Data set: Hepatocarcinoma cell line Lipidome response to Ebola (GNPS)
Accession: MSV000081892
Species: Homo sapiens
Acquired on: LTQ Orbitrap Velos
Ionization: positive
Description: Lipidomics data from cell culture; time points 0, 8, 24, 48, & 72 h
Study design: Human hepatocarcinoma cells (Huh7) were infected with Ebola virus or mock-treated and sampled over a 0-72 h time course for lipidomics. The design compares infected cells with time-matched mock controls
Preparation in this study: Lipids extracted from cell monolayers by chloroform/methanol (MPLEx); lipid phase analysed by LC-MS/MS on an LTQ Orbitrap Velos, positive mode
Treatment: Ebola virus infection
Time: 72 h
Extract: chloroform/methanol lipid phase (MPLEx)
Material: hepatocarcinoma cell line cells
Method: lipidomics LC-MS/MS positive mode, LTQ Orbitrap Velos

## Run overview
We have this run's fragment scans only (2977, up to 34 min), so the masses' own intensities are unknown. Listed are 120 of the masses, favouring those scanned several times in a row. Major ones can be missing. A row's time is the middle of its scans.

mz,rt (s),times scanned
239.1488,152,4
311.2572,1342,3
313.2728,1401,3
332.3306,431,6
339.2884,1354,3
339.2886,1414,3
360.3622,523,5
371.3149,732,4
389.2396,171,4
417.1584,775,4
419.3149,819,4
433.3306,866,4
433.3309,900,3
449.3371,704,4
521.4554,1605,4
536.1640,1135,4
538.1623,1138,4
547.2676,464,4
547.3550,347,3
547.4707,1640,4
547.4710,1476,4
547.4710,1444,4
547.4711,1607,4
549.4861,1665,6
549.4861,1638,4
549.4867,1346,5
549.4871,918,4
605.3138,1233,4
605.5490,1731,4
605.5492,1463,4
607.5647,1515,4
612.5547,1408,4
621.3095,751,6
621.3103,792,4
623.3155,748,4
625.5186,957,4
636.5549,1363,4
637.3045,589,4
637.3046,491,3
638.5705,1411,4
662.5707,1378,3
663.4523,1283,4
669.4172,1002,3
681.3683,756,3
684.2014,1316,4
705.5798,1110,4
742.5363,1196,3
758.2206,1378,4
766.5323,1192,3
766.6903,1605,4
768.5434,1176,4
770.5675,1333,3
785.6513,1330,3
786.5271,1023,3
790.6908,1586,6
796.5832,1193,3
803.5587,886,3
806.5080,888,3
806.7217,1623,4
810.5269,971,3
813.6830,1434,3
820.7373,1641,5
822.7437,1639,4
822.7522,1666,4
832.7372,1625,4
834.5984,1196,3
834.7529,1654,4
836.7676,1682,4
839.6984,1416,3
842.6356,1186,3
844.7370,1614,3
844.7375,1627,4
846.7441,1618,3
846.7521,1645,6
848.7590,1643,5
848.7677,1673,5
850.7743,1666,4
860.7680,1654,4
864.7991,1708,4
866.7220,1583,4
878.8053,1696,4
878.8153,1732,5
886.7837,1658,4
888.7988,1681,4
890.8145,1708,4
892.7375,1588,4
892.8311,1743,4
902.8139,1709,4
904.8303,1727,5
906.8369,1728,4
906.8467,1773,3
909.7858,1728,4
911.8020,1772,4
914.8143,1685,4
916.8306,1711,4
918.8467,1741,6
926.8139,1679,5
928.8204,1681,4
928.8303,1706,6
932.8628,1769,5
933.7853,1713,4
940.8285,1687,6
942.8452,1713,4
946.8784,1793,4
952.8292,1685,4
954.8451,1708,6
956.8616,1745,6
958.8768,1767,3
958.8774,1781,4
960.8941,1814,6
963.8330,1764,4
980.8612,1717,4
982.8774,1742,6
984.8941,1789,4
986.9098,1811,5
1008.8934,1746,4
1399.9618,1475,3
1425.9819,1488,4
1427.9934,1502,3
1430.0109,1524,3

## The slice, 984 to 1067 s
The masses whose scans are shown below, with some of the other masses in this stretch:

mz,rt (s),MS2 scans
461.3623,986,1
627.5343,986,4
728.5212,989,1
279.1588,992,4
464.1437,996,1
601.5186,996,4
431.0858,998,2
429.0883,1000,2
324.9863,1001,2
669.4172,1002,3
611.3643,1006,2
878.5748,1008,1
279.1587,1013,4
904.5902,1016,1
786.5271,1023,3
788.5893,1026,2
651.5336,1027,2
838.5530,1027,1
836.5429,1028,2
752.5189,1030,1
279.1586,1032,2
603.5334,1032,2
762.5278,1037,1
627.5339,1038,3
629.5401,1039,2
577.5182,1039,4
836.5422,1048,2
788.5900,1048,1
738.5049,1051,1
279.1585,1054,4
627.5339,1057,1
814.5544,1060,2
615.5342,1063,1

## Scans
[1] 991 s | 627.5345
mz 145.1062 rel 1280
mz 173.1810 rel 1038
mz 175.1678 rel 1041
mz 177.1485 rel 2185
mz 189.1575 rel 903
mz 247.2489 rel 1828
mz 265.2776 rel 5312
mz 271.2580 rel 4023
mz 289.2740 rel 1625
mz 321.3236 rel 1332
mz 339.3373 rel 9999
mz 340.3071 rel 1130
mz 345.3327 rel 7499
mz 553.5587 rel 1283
Ion formula probably C41H71O4+. This scan alone may not settle the call. Some main peaks are unassigned, so the spectrum may be mixed.

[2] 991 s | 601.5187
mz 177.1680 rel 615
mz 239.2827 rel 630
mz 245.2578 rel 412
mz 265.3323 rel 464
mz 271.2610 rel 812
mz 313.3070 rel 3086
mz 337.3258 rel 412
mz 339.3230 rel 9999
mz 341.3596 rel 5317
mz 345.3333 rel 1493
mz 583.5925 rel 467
Ion formula probably C39H69O4+. This scan alone may not settle the call.

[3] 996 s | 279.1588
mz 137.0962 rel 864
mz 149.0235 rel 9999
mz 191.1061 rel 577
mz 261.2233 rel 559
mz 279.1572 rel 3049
Likely formula C16H22O4 ([M+H]+, ion C16H23O4+). Class: Benzene and substituted derivatives.
Ranked candidates for C16H22O4 [M+H]+:
14% Dibutyl phthalate, CCCCOC(=O)c1ccccc1C(=O)OCCCC
6% Diisobutyl phthalate, CC(C)COC(=O)c1ccccc1C(=O)OCC(C)C
5% Octyl hydrogen phthalate, CCCCCCCCOC(=O)c1ccccc1C(=O)O
75% not listed
Assigned peaks:
m/z 279.1572 C16H23O4+ (precursor)
m/z 191.1061 C12H15O2+ loss of C4H8O2
m/z 149.0235 C8H5O3+
m/z 137.0962 C9H13O+

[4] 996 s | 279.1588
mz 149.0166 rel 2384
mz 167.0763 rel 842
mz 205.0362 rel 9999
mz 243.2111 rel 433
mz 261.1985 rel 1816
The ion is C16H23O4+. This scan alone may not settle the call. Some main peaks are unassigned, so the spectrum may be mixed.

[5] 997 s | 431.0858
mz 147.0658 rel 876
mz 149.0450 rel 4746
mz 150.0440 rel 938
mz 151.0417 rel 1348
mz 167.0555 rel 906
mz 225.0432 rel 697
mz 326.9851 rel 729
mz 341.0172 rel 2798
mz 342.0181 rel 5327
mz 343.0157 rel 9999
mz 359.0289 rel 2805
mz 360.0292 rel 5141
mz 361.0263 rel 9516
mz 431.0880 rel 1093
Reads as metal adduct ion.

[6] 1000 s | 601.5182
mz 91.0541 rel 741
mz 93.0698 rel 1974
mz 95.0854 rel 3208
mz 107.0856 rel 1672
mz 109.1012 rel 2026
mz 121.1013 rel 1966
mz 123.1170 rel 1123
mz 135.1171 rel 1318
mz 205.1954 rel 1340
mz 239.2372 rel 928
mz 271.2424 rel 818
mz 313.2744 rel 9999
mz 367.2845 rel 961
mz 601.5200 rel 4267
Ion formula probably C39H69O4+.
Assigned peaks:
m/z 601.5200 C39H69O4+ (precursor)
m/z 367.2845 C22H39O4+
m/z 313.2744 C19H37O3+
m/z 271.2424 C20H31+
m/z 239.2372 C16H31O+
m/z 205.1954 C15H25+
m/z 135.1171 C10H15+
m/z 123.1170 C9H15+
m/z 121.1013 C9H13+
m/z 109.1012 C8H13+
m/z 107.0856 C8H11+
m/z 95.0854 C7H11+
m/z 93.0698 C7H9+
m/z 91.0541 C7H7+

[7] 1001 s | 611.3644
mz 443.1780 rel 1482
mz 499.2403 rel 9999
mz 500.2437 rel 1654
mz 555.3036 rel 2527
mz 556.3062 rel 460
Ion formula probably C40H52O3P+. Class: Benzene and substituted derivatives.
Ranked candidates for C40H51O3P [M+H]+:
10% CC(C)(C)c1ccc(OP(Oc2ccc(-c3ccccc3)cc2)Oc2ccc(C(C)(C)C)cc2C(C)(C)C)c(C(C)(C)C)c1 (in silico)
90% not listed
Assigned peaks:
m/z 555.3036 C36H44O3P+ loss of C4H8
m/z 499.2403 C32H36O3P+
m/z 443.1780 C28H28O3P+

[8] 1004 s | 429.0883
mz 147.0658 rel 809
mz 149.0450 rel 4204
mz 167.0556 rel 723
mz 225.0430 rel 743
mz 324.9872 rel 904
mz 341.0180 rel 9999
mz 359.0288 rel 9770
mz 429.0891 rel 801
Reads as siloxane background ion.

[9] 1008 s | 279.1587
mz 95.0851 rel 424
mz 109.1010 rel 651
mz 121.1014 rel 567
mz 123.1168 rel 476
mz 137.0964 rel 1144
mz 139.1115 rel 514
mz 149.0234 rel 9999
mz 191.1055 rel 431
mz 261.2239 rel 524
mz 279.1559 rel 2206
Likely formula C16H22O4 ([M+H]+, ion C16H23O4+). Class: Benzene and substituted derivatives.
Assigned peaks:
m/z 279.1559 C16H23O4+ (precursor)
m/z 149.0234 C8H5O3+
m/z 139.1115 C9H15O+
m/z 137.0964 C9H13O+
m/z 123.1168 C9H15+
m/z 121.1014 C9H13+
m/z 109.1010 C8H13+
m/z 95.0851 C7H11+

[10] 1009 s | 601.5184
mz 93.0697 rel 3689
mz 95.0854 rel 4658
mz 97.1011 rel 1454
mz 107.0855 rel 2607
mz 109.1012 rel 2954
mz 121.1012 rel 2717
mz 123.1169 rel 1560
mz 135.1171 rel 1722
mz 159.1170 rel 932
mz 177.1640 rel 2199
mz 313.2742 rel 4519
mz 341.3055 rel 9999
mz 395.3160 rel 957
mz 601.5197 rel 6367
Ion formula probably C39H69O4+.
Assigned peaks:
m/z 601.5197 C39H69O4+ (precursor)
m/z 395.3160 C24H43O4+
m/z 341.3055 C21H41O3+
m/z 313.2742 C19H37O3+
m/z 177.1640 C13H21+
m/z 159.1170 C12H15+
m/z 135.1171 C10H15+
m/z 123.1169 C9H15+
m/z 121.1012 C9H13+
m/z 109.1012 C8H13+
m/z 107.0855 C8H11+
m/z 97.1011 C7H13+
m/z 95.0854 C7H11+
m/z 93.0697 C7H9+

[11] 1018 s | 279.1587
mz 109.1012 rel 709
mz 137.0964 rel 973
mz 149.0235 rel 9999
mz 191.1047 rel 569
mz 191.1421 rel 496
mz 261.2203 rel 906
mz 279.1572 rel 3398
Likely formula C16H22O4 ([M+H]+, ion C16H23O4+). Class: Benzene and substituted derivatives.
Assigned peaks:
m/z 279.1572 C16H23O4+ (precursor)
m/z 191.1421 C13H19O+ loss of C3H4O3
m/z 149.0235 C8H5O3+
m/z 137.0964 C9H13O+
m/z 109.1012 C8H13+

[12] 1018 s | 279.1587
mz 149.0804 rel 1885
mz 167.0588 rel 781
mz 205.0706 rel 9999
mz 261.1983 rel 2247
Ion formula probably C16H23O4+. Some main peaks are unassigned, so the spectrum may be mixed.

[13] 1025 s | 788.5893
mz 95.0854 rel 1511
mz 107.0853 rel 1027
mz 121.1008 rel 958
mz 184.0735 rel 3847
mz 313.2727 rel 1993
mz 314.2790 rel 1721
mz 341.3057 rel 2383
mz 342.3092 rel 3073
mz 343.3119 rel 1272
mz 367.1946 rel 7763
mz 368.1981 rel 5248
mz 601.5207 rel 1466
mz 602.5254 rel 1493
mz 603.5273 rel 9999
Fragments with one fitting formula: 121.1008 C9H13+, 107.0853 C8H11+, 95.0854 C7H11+. No confident formula. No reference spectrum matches.

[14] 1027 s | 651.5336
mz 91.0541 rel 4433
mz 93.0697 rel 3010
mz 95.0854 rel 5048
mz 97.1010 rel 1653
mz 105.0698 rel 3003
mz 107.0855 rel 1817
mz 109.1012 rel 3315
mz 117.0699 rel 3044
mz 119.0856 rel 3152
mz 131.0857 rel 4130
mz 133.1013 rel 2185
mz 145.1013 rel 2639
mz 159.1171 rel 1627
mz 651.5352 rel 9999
The ion is C43H71O4+. Class: Glycerolipids.
Assigned peaks:
m/z 651.5352 C43H71O4+ (precursor)
m/z 159.1171 C12H15+
m/z 145.1013 C11H13+
m/z 133.1013 C10H13+
m/z 131.0857 C10H11+
m/z 119.0856 C9H11+
m/z 117.0699 C9H9+
m/z 109.1012 C8H13+
m/z 107.0855 C8H11+
m/z 105.0698 C8H9+
m/z 97.1010 C7H13+
m/z 95.0854 C7H11+
m/z 93.0697 C7H9+
m/z 91.0541 C7H7+

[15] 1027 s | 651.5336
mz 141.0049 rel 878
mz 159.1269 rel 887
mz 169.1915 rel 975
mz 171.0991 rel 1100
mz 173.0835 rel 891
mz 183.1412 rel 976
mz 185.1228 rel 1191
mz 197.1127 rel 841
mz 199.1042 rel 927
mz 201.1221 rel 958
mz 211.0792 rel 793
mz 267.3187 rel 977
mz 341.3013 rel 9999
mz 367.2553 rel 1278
The ion is C43H71O4+. This scan alone may not settle the call. Some main peaks are unassigned, so the spectrum may be mixed.

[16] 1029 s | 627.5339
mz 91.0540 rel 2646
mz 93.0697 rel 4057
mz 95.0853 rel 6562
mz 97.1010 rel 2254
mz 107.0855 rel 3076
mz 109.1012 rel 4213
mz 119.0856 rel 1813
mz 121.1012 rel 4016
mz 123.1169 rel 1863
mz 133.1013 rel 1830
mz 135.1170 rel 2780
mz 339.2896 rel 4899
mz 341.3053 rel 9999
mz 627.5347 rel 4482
Ion formula probably C41H71O4+.
Assigned peaks:
m/z 627.5347 C41H71O4+ (precursor)
m/z 341.3053 C21H41O3+
m/z 339.2896 C21H39O3+
m/z 135.1170 C10H15+
m/z 133.1013 C10H13+
m/z 123.1169 C9H15+
m/z 121.1012 C9H13+
m/z 119.0856 C9H11+
m/z 109.1012 C8H13+
m/z 107.0855 C8H11+
m/z 97.1010 C7H13+
m/z 95.0853 C7H11+
m/z 93.0697 C7H9+
m/z 91.0540 C7H7+

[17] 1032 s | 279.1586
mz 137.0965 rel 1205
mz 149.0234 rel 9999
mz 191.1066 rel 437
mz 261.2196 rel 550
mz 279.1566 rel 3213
Likely formula C16H22O4 ([M+H]+, ion C16H23O4+). Class: Benzene and substituted derivatives.
Assigned peaks:
m/z 279.1566 C16H23O4+ (precursor)
m/z 191.1066 C12H15O2+ loss of C4H8O2
m/z 149.0234 C8H5O3+
m/z 137.0965 C9H13O+

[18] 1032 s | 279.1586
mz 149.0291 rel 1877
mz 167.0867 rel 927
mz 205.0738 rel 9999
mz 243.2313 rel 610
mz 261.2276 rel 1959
The ion is C16H23O4+. This scan alone may not settle the call. Some main peaks are unassigned, so the spectrum may be mixed.

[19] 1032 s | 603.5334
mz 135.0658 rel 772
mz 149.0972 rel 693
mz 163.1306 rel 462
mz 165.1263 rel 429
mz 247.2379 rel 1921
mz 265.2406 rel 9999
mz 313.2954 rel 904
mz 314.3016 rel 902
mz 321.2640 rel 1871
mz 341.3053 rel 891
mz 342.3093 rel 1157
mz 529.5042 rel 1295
Ion formula probably C39H71O4+. Some main peaks are unassigned, so the spectrum may be mixed.

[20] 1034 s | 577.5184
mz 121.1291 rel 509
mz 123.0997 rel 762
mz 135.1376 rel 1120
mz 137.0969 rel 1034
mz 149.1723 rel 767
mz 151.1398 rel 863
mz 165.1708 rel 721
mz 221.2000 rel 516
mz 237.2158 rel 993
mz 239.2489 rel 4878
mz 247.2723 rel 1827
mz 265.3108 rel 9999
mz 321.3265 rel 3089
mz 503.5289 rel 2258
The ion is C37H69O4+. This scan alone may not settle the call. Some main peaks are unassigned, so the spectrum may be mixed.

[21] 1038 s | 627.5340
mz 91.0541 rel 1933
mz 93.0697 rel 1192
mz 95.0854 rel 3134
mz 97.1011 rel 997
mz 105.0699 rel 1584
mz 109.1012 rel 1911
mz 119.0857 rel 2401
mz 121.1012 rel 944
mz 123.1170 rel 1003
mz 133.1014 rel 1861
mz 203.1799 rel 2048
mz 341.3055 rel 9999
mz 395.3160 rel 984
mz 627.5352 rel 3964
Ion formula probably C41H71O4+.
Assigned peaks:
m/z 627.5352 C41H71O4+ (precursor)
m/z 395.3160 C24H43O4+
m/z 341.3055 C21H41O3+
m/z 203.1799 C15H23+
m/z 133.1014 C10H13+
m/z 123.1170 C9H15+
m/z 121.1012 C9H13+
m/z 119.0857 C9H11+
m/z 109.1012 C8H13+
m/z 105.0699 C8H9+
m/z 97.1011 C7H13+
m/z 95.0854 C7H11+
m/z 93.0697 C7H9+
m/z 91.0541 C7H7+

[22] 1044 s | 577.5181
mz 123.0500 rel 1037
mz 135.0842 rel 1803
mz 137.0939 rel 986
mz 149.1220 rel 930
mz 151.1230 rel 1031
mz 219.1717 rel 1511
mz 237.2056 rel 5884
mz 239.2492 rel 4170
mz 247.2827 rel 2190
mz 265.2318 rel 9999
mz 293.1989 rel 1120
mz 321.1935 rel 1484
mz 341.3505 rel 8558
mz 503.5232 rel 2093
Ion formula probably C37H69O4+. This scan alone may not settle the call. Some main peaks are unassigned, so the spectrum may be mixed.

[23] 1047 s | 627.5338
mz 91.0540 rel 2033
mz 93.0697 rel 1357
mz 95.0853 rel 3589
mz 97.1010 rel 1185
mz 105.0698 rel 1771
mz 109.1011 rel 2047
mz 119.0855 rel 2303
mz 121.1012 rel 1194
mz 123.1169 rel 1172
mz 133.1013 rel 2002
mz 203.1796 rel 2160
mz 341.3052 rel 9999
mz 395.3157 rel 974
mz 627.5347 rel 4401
Ion formula probably C41H71O4+.
Assigned peaks:
m/z 627.5347 C41H71O4+ (precursor)
m/z 395.3157 C24H43O4+
m/z 341.3052 C21H41O3+
m/z 203.1796 C15H23+
m/z 133.1013 C10H13+
m/z 123.1169 C9H15+
m/z 121.1012 C9H13+
m/z 119.0855 C9H11+
m/z 109.1011 C8H13+
m/z 105.0698 C8H9+
m/z 97.1010 C7H13+
m/z 95.0853 C7H11+
m/z 93.0697 C7H9+
m/z 91.0540 C7H7+

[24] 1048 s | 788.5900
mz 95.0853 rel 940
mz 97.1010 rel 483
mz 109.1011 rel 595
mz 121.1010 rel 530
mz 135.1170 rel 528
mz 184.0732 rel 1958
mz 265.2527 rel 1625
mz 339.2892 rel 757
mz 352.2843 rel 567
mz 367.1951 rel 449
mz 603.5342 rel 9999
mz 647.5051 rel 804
Fragments with one fitting formula: 135.1170 C10H15+, 121.1010 C9H13+, 109.1011 C8H13+, 95.0853 C7H11+. No confident formula. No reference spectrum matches.

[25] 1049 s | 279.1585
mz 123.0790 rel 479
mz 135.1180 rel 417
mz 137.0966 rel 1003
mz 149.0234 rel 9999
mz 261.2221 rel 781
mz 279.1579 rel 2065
Likely formula C16H22O4 ([M+H]+, ion C16H23O4+). Class: Benzene and substituted derivatives.
Assigned peaks:
m/z 279.1579 C16H23O4+ (precursor)
m/z 149.0234 C8H5O3+
m/z 137.0966 C9H13O+

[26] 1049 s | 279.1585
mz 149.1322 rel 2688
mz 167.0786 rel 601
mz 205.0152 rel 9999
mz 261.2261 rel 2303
The ion is C16H23O4+. This scan alone may not settle the call. Some main peaks are unassigned, so the spectrum may be mixed.

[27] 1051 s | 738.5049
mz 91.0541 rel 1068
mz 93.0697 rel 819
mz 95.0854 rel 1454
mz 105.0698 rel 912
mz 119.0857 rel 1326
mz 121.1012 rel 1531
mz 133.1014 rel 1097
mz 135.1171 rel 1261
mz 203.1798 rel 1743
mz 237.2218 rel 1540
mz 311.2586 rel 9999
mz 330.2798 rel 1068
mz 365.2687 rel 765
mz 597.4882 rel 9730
The ion is C41H73NO8P+. Class: Glycerophospholipids.
Assigned peaks:
m/z 597.4882 C39H65O4+
m/z 365.2687 C22H37O4+
m/z 330.2798 C22H36NO+
m/z 311.2586 C19H35O3+
m/z 237.2218 C16H29O+
m/z 203.1798 C15H23+
m/z 135.1171 C10H15+
m/z 133.1014 C10H13+
m/z 121.1012 C9H13+
m/z 119.0857 C9H11+
m/z 105.0698 C8H9+
m/z 95.0854 C7H11+
m/z 93.0697 C7H9+
m/z 91.0541 C7H7+

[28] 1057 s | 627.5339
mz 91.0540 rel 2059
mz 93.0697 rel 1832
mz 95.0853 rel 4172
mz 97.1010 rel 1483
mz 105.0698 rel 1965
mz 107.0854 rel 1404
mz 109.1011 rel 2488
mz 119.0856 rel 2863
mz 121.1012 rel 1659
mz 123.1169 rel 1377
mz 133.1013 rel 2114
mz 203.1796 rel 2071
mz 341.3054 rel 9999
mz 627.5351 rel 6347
Ion formula probably C41H71O4+.
Assigned peaks:
m/z 627.5351 C41H71O4+ (precursor)
m/z 341.3054 C21H41O3+
m/z 203.1796 C15H23+
m/z 133.1013 C10H13+
m/z 123.1169 C9H15+
m/z 121.1012 C9H13+
m/z 119.0856 C9H11+
m/z 109.1011 C8H13+
m/z 107.0854 C8H11+
m/z 105.0698 C8H9+
m/z 97.1010 C7H13+
m/z 95.0853 C7H11+
m/z 93.0697 C7H9+
m/z 91.0540 C7H7+

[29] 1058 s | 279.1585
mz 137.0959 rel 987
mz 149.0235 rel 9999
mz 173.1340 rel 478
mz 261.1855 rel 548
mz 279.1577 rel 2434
Likely formula C16H22O4 ([M+H]+, ion C16H23O4+). Class: Benzene and substituted derivatives.
Assigned peaks:
m/z 279.1577 C16H23O4+ (precursor)
m/z 149.0235 C8H5O3+
m/z 137.0959 C9H13O+

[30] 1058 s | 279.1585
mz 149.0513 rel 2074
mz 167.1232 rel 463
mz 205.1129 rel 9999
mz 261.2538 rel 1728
The ion is C16H23O4+. This scan alone may not settle the call. Some main peaks are unassigned, so the spectrum may be mixed.

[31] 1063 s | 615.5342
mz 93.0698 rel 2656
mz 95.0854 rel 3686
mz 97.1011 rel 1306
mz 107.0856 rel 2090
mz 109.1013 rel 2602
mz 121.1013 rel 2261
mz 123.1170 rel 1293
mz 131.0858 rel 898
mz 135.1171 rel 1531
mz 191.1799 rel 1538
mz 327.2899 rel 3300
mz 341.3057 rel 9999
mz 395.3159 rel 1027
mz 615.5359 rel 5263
Ion formula probably C40H71O4+. Class: Glycerolipids.
Assigned peaks:
m/z 615.5359 C40H71O4+ (precursor)
m/z 395.3159 C24H43O4+
m/z 341.3057 C21H41O3+
m/z 327.2899 C20H39O3+
m/z 191.1799 C14H23+
m/z 135.1171 C10H15+
m/z 131.0858 C10H11+
m/z 123.1170 C9H15+
m/z 121.1013 C9H13+
m/z 109.1013 C8H13+
m/z 107.0856 C8H11+
m/z 97.1011 C7H13+
m/z 95.0854 C7H11+
m/z 93.0698 C7H9+

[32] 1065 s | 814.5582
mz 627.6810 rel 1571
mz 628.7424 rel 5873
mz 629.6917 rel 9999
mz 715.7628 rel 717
Ion formula probably C44H81NO10P+. Some main peaks are unassigned, so the spectrum may be mixed.

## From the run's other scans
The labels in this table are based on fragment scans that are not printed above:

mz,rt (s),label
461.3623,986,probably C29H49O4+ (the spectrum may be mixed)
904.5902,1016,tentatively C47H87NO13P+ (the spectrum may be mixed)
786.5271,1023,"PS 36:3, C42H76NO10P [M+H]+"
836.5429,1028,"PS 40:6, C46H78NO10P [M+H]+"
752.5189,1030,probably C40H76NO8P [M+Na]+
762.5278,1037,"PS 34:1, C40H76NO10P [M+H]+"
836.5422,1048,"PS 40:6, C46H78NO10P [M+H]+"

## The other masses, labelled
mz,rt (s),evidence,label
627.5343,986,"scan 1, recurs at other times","tentatively C41H71O4+ (the spectrum may be mixed) (perhaps background, or a peak's tail)"
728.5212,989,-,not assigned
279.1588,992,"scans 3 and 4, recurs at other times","probably C16H22O4 [M+H]+ (perhaps background, or a peak's tail)"
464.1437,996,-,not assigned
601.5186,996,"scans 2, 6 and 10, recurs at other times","tentatively C39H69O4+ (perhaps background, or a peak's tail)"
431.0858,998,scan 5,probably a metal adduct ion
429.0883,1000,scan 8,probably a siloxane background ion
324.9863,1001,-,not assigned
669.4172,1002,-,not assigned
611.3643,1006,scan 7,tentatively C40H52O3P+
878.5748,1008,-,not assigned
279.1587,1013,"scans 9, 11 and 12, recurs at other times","probably C16H22O4 [M+H]+ (perhaps background, or a peak's tail)"
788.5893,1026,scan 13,not assigned
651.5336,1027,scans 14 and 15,C43H71O4+
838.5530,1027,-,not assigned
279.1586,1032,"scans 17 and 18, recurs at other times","probably C16H22O4 [M+H]+ (perhaps background, or a peak's tail)"
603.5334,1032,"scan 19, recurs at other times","tentatively C39H71O4+ (the spectrum may be mixed) (perhaps background, or a peak's tail)"
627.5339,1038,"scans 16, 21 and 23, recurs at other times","tentatively C41H71O4+ (perhaps background, or a peak's tail)"
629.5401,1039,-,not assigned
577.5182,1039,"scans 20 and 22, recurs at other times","probably C37H69O4+ (the spectrum may be mixed) (perhaps background, or a peak's tail)"
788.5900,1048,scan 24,not assigned
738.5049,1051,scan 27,C41H73NO8P+
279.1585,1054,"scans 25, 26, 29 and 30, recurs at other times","probably C16H22O4 [M+H]+ (perhaps background, or a peak's tail)"
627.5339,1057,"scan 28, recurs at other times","tentatively C41H71O4+ (perhaps background, or a peak's tail)"
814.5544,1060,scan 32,tentatively C44H81NO10P+ (the spectrum may be mixed)
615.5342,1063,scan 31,tentatively C40H71O4+